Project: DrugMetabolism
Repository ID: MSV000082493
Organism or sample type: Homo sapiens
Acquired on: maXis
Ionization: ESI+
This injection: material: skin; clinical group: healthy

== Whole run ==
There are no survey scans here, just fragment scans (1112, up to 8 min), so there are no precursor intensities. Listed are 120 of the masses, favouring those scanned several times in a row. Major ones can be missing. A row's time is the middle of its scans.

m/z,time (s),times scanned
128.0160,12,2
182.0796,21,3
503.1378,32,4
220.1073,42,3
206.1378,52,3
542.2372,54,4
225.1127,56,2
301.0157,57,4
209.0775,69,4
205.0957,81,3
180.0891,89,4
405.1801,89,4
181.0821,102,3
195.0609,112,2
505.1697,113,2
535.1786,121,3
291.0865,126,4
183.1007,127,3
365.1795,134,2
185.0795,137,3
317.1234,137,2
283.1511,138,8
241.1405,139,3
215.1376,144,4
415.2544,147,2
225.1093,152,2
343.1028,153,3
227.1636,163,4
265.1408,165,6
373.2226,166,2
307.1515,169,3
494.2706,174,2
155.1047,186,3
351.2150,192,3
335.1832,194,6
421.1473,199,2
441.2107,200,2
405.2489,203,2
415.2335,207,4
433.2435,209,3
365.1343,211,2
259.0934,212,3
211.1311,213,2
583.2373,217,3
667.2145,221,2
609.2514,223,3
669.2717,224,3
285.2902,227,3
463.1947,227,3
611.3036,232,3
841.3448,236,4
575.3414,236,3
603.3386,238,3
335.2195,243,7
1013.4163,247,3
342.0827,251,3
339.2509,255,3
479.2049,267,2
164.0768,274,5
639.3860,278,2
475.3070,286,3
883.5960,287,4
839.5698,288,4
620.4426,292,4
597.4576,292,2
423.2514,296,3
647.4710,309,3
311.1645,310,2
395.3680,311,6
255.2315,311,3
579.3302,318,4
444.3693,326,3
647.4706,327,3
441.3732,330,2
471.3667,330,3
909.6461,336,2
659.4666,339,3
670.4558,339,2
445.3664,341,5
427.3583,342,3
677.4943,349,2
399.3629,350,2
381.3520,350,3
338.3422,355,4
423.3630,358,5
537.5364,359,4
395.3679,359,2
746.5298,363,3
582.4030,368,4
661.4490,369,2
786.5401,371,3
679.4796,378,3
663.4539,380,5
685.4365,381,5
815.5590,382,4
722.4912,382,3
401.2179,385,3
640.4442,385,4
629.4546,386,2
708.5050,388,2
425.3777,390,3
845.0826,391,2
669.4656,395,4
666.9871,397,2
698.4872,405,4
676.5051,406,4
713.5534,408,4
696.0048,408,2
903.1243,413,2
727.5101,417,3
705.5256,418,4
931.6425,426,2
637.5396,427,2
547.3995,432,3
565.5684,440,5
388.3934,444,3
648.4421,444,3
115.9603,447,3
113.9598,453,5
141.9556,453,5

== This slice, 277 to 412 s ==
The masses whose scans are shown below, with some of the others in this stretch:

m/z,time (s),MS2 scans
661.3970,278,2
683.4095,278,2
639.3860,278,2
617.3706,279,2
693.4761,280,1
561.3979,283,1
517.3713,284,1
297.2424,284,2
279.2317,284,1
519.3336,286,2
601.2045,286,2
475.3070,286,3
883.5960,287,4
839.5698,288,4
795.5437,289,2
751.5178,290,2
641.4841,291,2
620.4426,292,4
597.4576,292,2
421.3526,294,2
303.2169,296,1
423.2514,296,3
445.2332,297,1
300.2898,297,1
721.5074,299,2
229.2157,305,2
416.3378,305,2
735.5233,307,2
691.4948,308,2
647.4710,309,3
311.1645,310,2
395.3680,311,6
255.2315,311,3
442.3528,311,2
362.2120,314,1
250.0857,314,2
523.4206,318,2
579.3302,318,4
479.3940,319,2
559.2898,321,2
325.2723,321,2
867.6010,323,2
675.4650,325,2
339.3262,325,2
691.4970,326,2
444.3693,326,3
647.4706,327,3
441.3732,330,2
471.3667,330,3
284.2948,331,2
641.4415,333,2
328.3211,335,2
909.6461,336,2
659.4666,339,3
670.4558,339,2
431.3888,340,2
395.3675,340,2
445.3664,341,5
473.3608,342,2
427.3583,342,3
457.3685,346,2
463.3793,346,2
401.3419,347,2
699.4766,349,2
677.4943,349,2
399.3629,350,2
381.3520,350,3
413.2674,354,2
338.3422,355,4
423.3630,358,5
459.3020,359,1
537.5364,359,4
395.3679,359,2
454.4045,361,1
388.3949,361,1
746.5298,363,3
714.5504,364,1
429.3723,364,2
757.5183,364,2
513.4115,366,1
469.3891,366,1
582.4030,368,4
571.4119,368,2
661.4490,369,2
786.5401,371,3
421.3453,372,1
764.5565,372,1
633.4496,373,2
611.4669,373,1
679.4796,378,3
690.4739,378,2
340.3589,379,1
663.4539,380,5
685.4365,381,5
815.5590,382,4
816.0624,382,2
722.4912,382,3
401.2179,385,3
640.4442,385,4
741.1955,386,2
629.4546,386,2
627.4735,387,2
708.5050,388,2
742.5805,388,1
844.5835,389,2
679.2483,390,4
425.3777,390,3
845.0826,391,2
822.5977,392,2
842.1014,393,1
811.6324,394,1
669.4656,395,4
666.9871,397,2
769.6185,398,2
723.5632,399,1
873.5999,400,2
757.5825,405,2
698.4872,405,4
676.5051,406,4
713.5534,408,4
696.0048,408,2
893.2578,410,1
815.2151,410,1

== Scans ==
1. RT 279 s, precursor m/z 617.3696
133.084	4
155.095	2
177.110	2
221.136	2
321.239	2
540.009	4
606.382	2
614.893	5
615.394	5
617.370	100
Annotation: Ion formula probably C28H57O14+. This scan alone may not settle the call.

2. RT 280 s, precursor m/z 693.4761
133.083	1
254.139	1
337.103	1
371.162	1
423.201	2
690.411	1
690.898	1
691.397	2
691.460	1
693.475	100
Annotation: Ion formula probably C34H70NaO12+. This scan alone may not settle the call.

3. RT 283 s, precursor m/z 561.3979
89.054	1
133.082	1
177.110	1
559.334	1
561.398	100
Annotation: Ion formula probably C28H58NaO9+.

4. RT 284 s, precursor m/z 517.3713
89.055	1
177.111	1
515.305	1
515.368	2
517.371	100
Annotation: Ion formula probably C26H54NaO8+.

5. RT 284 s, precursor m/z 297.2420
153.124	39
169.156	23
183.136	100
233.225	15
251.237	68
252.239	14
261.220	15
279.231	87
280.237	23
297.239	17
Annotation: Ion C18H33O3+, likely [M+H]+ of C18H32O3; structure open.
Assigned peaks: m/z 297.239 precursor; m/z 279.231 C18H31O2+ (loss of H2O); m/z 261.220 C18H29O+ (loss of 2 H2O); m/z 251.237 C17H31O+ (loss of CH2O2); m/z 233.225 C17H29+ (loss of CH2O2 + H2O); m/z 183.136 C11H19O2+

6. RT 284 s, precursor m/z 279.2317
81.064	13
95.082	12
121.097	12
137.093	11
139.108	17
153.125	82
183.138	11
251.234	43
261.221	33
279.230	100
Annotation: Comes out with scan 5, and together they fit one molecule, C18H32O3, as [M+H]+ there and [M+H-H2O]+ here. So this ion is probably C18H31O2+.
Assigned peaks: m/z 279.230 precursor; m/z 261.221 C18H29O+ (loss of H2O); m/z 251.234 C17H31O+ (loss of CO); m/z 183.138 C11H19O2+ (loss of C7H12); m/z 153.125 C10H17O+

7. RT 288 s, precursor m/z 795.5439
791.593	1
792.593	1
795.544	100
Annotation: Ion formula probably C39H80NaO14+. This ion alone may not settle the call.

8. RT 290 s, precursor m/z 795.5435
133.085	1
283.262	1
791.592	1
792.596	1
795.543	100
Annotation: Ion formula probably C39H80NaO14+. This ion alone may not settle the call.

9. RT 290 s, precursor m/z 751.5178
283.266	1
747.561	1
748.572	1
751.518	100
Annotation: The ion is C37H76NaO13+. This ion alone may not settle the call.

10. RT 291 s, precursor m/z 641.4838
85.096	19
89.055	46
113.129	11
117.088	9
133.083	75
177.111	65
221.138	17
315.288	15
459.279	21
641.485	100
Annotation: Ion formula probably C33H69O11+. This scan alone may not settle the call.

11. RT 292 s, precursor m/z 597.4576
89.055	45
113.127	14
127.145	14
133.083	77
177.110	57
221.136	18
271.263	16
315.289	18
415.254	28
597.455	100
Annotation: Ion C31H65O10+, likely [M+H]+ of C31H64O10; structure open.

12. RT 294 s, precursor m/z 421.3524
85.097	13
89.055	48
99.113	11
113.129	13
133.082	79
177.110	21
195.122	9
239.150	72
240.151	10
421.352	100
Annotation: The ion is C23H49O6+. This scan alone may not settle the call.

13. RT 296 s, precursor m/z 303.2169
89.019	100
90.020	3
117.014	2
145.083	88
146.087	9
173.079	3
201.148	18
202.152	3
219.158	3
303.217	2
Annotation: The ion is C16H31O5+. This scan alone may not settle the call. Much of the strong signal is not assigned to this ion.

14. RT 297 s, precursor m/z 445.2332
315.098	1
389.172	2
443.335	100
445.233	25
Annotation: The ion is C20H39NaO7P+. This ion alone may not settle the call. Much of the strong signal is not assigned to this ion.

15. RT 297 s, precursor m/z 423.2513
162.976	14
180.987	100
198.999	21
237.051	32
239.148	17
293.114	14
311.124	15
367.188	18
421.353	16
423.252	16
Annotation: Likely dibutyl 2-dibutoxyphosphorylbutanedioate, CCCCOC(=O)CC(C(=O)OCCCC)P(=O)(OCCCC)OCCCC (C20H39O7P, [M+H]+).
Possible structures for C20H39O7P [M+H]+ (probability): dibutyl 2-dibutoxyphosphorylbutanedioate, CCCCOC(=O)CC(C(=O)OCCCC)P(=O)(OCCCC)OCCCC, p=0.75; none of these, p=0.25
Assigned peaks: m/z 423.252 precursor; m/z 367.188 C16H32O7P+ (loss of C4H8); m/z 311.124 C12H24O7P+; m/z 293.114 C12H22O6P+; m/z 237.051 C8H14O6P+; m/z 198.999 C4H8O7P+; m/z 180.987 C4H6O6P+

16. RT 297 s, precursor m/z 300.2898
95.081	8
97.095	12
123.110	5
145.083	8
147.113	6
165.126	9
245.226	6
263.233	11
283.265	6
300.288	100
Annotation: Ion formula probably C18H38NO2+.

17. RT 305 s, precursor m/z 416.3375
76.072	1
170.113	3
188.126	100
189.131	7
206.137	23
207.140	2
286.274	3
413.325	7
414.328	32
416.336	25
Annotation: Ion C23H46NO5+, likely [M+H]+ of C23H45NO5; structure open.
Possible structures for C23H45NO5 [M+H]+ (probability): CCCCCCCCCCCCCC(=O)OCCCNC(=O)C(O)C(C)(C)CO (in silico), p=0.20; none of these, p=0.80
Assigned peaks: m/z 416.336 precursor; m/z 206.137 C9H20NO4+; m/z 188.126 C9H18NO3+

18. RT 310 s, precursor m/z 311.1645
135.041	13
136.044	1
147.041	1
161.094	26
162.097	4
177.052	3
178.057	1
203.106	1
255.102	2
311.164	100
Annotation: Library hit: Avobenzone; C20H22O3; [M+H]+; COc1ccc(C(=O)CC(=O)c2ccc(C(C)(C)C)cc2)cc1.
Assigned peaks: m/z 311.164 precursor; m/z 255.102 C16H15O3+ from *c1ccc(C(=O)CC(=O)c2ccc(OC)cc2)cc1; m/z 203.106 C13H15O2+ from *C(=O)CC(=O)c1ccc(C(C)(C)C)cc1; m/z 161.094 C11H13O+ from *C(=O)c1ccc(C(C)(C)C)cc1

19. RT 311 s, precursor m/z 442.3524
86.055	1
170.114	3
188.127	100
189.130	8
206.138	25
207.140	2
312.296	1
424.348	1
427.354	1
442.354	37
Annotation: Ion C25H48NO5+, likely [M+H]+ of C25H47NO5; structure open. Likely class: Fatty Acyls.
Assigned peaks: m/z 442.354 precursor; m/z 206.138 C9H20NO4+; m/z 188.127 C9H18NO3+

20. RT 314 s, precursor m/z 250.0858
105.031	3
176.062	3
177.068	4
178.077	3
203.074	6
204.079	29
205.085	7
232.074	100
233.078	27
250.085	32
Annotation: The ion is C16H12NO2+.
Assigned peaks: m/z 250.085 precursor; m/z 232.074 C16H10NO+ (loss of H2O); m/z 204.079 C15H10N+ (loss of CH2O2); m/z 177.068 C14H9+ (loss of C2H3NO2)

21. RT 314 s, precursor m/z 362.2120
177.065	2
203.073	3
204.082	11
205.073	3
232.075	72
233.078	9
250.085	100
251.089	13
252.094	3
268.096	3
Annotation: Octocrylene, C24H27NO2, [M+H]+, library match (level 2). SMILES CCCCC(CC)COC(=O)C(C#N)=C(c1ccccc1)c1ccccc1 Stereochemistry is not determined.
Assigned peaks: m/z 250.085 C16H12NO2+ from *OC(=O)C(C#N)=C(c1ccccc1)c1ccccc1; m/z 232.075 C16H10NO+ from *C(=O)C(C#N)=C(c1ccccc1)c1ccccc1; m/z 204.082 C15H10N+ from *C(C#N)=C(c1ccccc1)c1ccccc1

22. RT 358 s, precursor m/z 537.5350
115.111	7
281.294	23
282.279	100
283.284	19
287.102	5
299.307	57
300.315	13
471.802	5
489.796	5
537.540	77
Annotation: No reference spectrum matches. Ranked ion formulas (unconfirmed): C34H69N2O2+ 0.39.

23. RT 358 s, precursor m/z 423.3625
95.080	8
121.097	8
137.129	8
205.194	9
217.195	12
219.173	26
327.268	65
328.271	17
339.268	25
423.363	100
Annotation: Ion C30H47O+, likely [M+H]+ of C30H46O; structure open.
Assigned peaks: m/z 423.363 precursor; m/z 339.268 C24H35O+ (loss of C6H12); m/z 327.268 C23H35O+ (loss of C7H12); m/z 219.173 C15H23O+; m/z 217.195 C16H25+; m/z 205.194 C15H25+

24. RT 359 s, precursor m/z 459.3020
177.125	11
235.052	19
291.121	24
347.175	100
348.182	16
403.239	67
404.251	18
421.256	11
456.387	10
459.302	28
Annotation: Ion C28H44O3P+, likely [M+H]+ of C28H43O3P; structure open. This scan alone may not settle the call.
Possible structures for C28H43O3P [M+H]+ (probability): bis(2,4-ditert-butylphenyl) hydrogen phosphite, CC(C)(C)c1ccc(OP(O)Oc2ccc(C(C)(C)C)cc2C(C)(C)C)c(C(C)(C)C)c1, p=0.48; bis(2,6-ditert-butylphenyl) hydrogen phosphite, CC(C)(C)c1cccc(C(C)(C)C)c1OP(O)Oc1c(C(C)(C)C)cccc1C(C)(C)C, p=0.03; none of these, p=0.49
Assigned peaks: m/z 459.302 precursor; m/z 403.239 C24H36O3P+ (loss of C4H8); m/z 347.175 C20H28O3P+

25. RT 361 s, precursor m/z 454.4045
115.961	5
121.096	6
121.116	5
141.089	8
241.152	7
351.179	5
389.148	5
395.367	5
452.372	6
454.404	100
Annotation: Ion formula probably C31H52NO+. This ion alone may not settle the call.

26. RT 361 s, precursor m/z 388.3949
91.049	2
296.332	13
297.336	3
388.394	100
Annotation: Likely N-Benzyldimethylstearyl ammonium, CCCCCCCCCCCCCCCCCC[N+](C)(C)Cc1ccccc1 or a close isomer (C27H50N, [M]+). Likely class: Benzene and substituted derivatives. This scan alone may not settle the call.
Assigned peaks: m/z 388.394 precursor; m/z 296.332 C20H42N+ (loss of C7H8)

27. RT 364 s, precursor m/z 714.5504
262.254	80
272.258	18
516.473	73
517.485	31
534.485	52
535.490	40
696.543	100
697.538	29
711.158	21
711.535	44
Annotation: Tentatively the lipid HexCer 34:2;O3 (C40H75NO9, [M+H]+).
Assigned peaks: m/z 696.543 C40H74NO8+ (loss of H2O); m/z 535.490 C38H63O+; m/z 534.485 C34H64NO3+; m/z 517.485 C31H65O5+; m/z 516.473 C34H62NO2+; m/z 272.258 C16H34NO2+; m/z 262.254 C18H32N+

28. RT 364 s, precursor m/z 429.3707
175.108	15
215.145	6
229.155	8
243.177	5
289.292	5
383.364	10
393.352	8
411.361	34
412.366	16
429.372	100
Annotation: Ion formula probably C29H49O2+.

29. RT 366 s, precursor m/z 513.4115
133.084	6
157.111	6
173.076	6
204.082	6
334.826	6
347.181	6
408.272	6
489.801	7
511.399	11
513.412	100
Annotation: The ion is C28H58NaO6+. This ion alone may not settle the call.

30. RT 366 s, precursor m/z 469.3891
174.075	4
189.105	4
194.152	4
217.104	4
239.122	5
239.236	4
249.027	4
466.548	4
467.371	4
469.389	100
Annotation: Ion formula probably C26H54NaO5+. This ion alone may not settle the call.

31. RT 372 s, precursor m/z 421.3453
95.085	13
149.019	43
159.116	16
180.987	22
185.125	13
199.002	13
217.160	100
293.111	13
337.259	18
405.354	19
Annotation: Ion formula probably C30H45O+. This scan alone may not settle the call.

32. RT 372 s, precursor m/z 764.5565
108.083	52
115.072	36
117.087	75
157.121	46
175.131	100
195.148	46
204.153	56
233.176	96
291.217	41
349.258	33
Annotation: Likely the lipid HexCer 36:2;O3 (C42H79NO9, [M+Na]+). This ion alone may not settle the call.
Assigned peaks: m/z 349.258 C18H37O6+; m/z 291.217 C15H31O5+; m/z 175.131 C9H19O3+; m/z 157.121 C9H17O2+

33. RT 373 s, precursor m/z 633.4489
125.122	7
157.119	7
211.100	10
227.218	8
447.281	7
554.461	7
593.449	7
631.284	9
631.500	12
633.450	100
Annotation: Ion formula probably C39H62NaO5+. This ion alone may not settle the call.

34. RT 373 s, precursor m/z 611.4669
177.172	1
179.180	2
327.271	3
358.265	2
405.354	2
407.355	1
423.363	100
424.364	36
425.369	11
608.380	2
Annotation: Ion C39H63O5+, likely [M+H]+ of C39H62O5; structure open.
Assigned peaks: m/z 423.363 C30H47O+

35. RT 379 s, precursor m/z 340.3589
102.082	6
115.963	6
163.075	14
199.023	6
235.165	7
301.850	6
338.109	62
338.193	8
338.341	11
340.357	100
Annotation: Ion formula probably C22H46NO+. This scan alone may not settle the call.

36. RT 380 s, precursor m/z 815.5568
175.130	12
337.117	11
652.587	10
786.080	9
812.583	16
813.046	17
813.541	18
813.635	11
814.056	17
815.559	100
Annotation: Ion formula probably C46H81NaO8P+. This ion alone may not settle the call.

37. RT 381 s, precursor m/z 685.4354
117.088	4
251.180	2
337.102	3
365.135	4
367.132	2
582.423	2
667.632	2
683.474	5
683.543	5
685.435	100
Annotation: The ion is C42H63NaO4P+. This ion alone may not settle the call.

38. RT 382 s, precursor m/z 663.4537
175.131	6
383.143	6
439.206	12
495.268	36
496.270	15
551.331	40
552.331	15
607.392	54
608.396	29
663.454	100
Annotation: Tris(2,4-di-tert-butylphenyl)phosphate, C42H63O4P, [M+H]+, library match (level 2). SMILES CC(C)(C)c1ccc(OP(=O)(Oc2ccc(C(C)(C)C)cc2C(C)(C)C)Oc2ccc(C(C)(C)C)cc2C(C)(C)C)c(C(C)(C)C)c1 No standard was run, so an isomer is possible.
Assigned peaks: m/z 607.392 C38H56O4P+ (loss of C4H8); m/z 551.331 C34H48O4P+; m/z 495.268 C30H40O4P+; m/z 383.143 C22H24O4P+

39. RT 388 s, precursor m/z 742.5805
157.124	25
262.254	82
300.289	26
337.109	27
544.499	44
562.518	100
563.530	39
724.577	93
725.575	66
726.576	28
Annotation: Ion C42H80NO9+, likely [M+H]+ of C42H79NO9; structure open.

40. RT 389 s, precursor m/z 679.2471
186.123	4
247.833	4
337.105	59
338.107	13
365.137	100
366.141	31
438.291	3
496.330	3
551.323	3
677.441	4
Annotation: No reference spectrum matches. No formula scored well.

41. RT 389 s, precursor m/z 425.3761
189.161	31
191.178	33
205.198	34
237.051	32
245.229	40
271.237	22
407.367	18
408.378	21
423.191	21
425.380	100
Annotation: The ion is C30H49O+. This scan alone may not settle the call. Much of the strong signal is not assigned to this ion.

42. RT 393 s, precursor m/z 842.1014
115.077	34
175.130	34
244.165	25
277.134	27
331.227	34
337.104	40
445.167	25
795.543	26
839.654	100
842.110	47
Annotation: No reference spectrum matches. No formula scored well. Fragments with one fitting formula: 115.077 C6H11O2+.

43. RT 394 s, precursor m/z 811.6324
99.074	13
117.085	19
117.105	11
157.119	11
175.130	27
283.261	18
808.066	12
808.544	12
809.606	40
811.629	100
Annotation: Ion formula probably C47H89NO7P+. What was isolated is the M+1 isotope of that ion.

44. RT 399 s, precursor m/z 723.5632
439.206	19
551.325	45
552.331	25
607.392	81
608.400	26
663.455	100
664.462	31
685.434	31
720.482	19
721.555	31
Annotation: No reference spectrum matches. No formula scored well.

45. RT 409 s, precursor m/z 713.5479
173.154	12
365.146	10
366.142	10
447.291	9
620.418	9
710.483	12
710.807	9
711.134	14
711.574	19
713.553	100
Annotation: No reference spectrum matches. No formula scored well.

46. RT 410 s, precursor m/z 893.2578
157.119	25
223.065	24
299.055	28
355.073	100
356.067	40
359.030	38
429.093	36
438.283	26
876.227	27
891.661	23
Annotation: Likely siloxane background ion. This scan alone may not settle the call.

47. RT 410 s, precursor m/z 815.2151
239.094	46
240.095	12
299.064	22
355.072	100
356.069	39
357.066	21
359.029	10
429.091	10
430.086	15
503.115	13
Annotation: Likely siloxane background ion. This scan alone may not settle the call.

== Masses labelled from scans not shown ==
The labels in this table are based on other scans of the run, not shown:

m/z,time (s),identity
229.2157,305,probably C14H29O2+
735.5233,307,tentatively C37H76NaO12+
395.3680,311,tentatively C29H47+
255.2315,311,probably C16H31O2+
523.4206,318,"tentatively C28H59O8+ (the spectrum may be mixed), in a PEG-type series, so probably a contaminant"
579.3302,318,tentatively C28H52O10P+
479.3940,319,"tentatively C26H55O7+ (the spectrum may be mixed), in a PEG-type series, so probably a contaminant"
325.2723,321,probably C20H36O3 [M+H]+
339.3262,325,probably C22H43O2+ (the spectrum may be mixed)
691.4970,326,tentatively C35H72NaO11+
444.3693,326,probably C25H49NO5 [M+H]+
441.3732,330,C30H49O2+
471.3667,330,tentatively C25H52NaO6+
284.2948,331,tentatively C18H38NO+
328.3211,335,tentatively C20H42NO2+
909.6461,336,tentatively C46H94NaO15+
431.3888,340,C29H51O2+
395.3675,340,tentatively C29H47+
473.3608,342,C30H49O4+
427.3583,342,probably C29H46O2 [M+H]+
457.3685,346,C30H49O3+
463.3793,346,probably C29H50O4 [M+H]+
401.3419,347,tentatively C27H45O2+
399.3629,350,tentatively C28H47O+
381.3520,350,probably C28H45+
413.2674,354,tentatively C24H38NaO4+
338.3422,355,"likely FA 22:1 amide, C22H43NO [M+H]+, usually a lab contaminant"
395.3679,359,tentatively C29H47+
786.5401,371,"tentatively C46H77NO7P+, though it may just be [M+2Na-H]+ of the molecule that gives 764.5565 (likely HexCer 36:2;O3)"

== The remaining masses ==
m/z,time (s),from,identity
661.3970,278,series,"probably an ethoxylated polymer, in a series 44.026 Da apart in neutral mass"
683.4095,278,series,"probably an ethoxylated polymer, in a series 44.026 Da apart in neutral mass"
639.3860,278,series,"probably an ethoxylated polymer, in a series 44.026 Da apart in neutral mass"
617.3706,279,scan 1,"tentatively C28H57O14+, in a PEG-type series, so probably a contaminant"
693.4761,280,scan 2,tentatively C34H70NaO12+
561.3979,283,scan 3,tentatively C28H58NaO9+
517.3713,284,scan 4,tentatively C26H54NaO8+
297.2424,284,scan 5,probably C18H32O3 [M+H]+
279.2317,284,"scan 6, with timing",probably [M+H-H2O]+ of the molecule that gives 297.2424 (C18H32O3)
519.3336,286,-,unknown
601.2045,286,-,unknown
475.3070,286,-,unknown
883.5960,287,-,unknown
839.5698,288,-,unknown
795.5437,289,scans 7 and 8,tentatively C39H80NaO14+
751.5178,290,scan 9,probably C37H76NaO13+
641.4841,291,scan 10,tentatively C33H69O11+
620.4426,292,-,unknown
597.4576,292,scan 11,probably C31H64O10 [M+H]+
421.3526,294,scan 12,probably C23H49O6+
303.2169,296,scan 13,probably C16H31O5+ (the spectrum may be mixed)
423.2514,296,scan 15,"likely dibutyl 2-dibutoxyphosphorylbutanedioate, C20H39O7P [M+H]+, usually a lab contaminant"
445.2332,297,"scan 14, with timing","probably [M+Na]+ of the molecule that gives 423.2514 (likely dibutyl 2-dibutoxyphosphorylbutanedioate), usually a lab contaminant"
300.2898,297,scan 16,tentatively C18H38NO2+
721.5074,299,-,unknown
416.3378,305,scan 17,probably C23H45NO5 [M+H]+
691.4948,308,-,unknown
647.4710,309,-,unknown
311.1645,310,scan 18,"putatively Avobenzone, C20H22O3 [M+H]+"
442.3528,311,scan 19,probably C25H47NO5 [M+H]+
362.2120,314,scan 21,"putatively Octocrylene, C24H27NO2 [M+H]+, usually a lab contaminant"
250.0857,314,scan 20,C16H12NO2+
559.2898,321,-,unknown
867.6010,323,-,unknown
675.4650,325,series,"probably an ethoxylated polymer, in a series 44.026 Da apart in neutral mass"
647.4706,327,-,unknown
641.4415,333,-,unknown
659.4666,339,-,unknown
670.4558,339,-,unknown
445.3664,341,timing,probably [M+H-H2O]+ of the molecule that gives 463.3793 (C29H50O4)
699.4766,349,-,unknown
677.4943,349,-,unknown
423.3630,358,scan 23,probably C30H46O [M+H]+
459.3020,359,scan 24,probably C28H43O3P [M+H]+
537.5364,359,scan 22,unknown
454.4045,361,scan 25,tentatively C31H52NO+
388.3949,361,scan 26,"likely N-Benzyldimethylstearyl ammonium or an isomer, C27H50N [M]+, usually a lab contaminant"
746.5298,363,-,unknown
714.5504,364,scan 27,"tentatively HexCer 34:2;O3, C40H75NO9 [M+H]+"
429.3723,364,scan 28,tentatively C29H49O2+
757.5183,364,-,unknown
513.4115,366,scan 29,probably C28H58NaO6+
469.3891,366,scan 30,tentatively C26H54NaO5+
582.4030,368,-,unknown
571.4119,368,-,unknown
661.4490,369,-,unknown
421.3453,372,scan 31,tentatively C30H45O+
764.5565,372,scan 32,"likely HexCer 36:2;O3, C42H79NO9 [M+Na]+"
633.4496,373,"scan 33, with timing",probably [M+Na]+ of the molecule that gives 611.4669 (C39H62O5)
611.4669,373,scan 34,probably C39H62O5 [M+H]+
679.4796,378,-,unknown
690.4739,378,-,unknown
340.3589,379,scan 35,tentatively C22H46NO+
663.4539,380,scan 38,"putatively Tris(2,4-di-tert-butylphenyl)phosphate, C42H63O4P [M+H]+, usually a lab contaminant"
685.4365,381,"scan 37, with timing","probably [M+Na]+ of the molecule that gives 663.4539 (putatively Tris(2,4-di-tert-butylphenyl)phosphate), usually a lab contaminant"
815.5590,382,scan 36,tentatively C46H81NaO8P+
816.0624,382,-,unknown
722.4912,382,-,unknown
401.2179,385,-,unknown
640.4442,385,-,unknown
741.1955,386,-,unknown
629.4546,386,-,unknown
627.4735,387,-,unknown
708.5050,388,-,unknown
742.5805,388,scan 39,probably C42H79NO9 [M+H]+
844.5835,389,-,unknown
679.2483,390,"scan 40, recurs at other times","unknown (perhaps background, or a peak's tail)"
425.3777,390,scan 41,probably C30H49O+ (the spectrum may be mixed)
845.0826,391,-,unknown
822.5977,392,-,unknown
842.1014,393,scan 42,unknown
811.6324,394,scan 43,perhaps an isotope peak of C47H89NO7P+
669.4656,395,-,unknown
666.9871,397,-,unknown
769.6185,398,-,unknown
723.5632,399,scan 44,unknown
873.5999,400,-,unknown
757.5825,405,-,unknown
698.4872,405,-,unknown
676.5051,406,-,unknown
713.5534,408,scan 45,unknown
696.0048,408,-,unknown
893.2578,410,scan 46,probably a siloxane background ion
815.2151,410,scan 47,probably a siloxane background ion

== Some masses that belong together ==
- At 284 s, 2 masses probably come from one molecule, C18H32O3: 297.2424 [M+H]+ and 279.2317 [M+H-H2O]+.
- At 296 s, 2 masses probably come from one molecule, likely dibutyl 2-dibutoxyphosphorylbutanedioate (C20H39O7P), usually a lab contaminant: 423.2514 [M+H]+ and 445.2332 [M+Na]+.
- At 346 s, 2 masses probably come from one molecule, C29H50O4: 463.3793 [M+H]+ and 445.3664 [M+H-H2O]+.
- At 373 s, 2 masses probably come from one molecule, C39H62O5: 611.4669 [M+H]+ and 633.4496 [M+Na]+.
- At 380 s, 2 masses probably come from one molecule, putatively Tris(2,4-di-tert-butylphenyl)phosphate (C42H63O4P), usually a lab contaminant: 663.4539 [M+H]+ and 685.4365 [M+Na]+.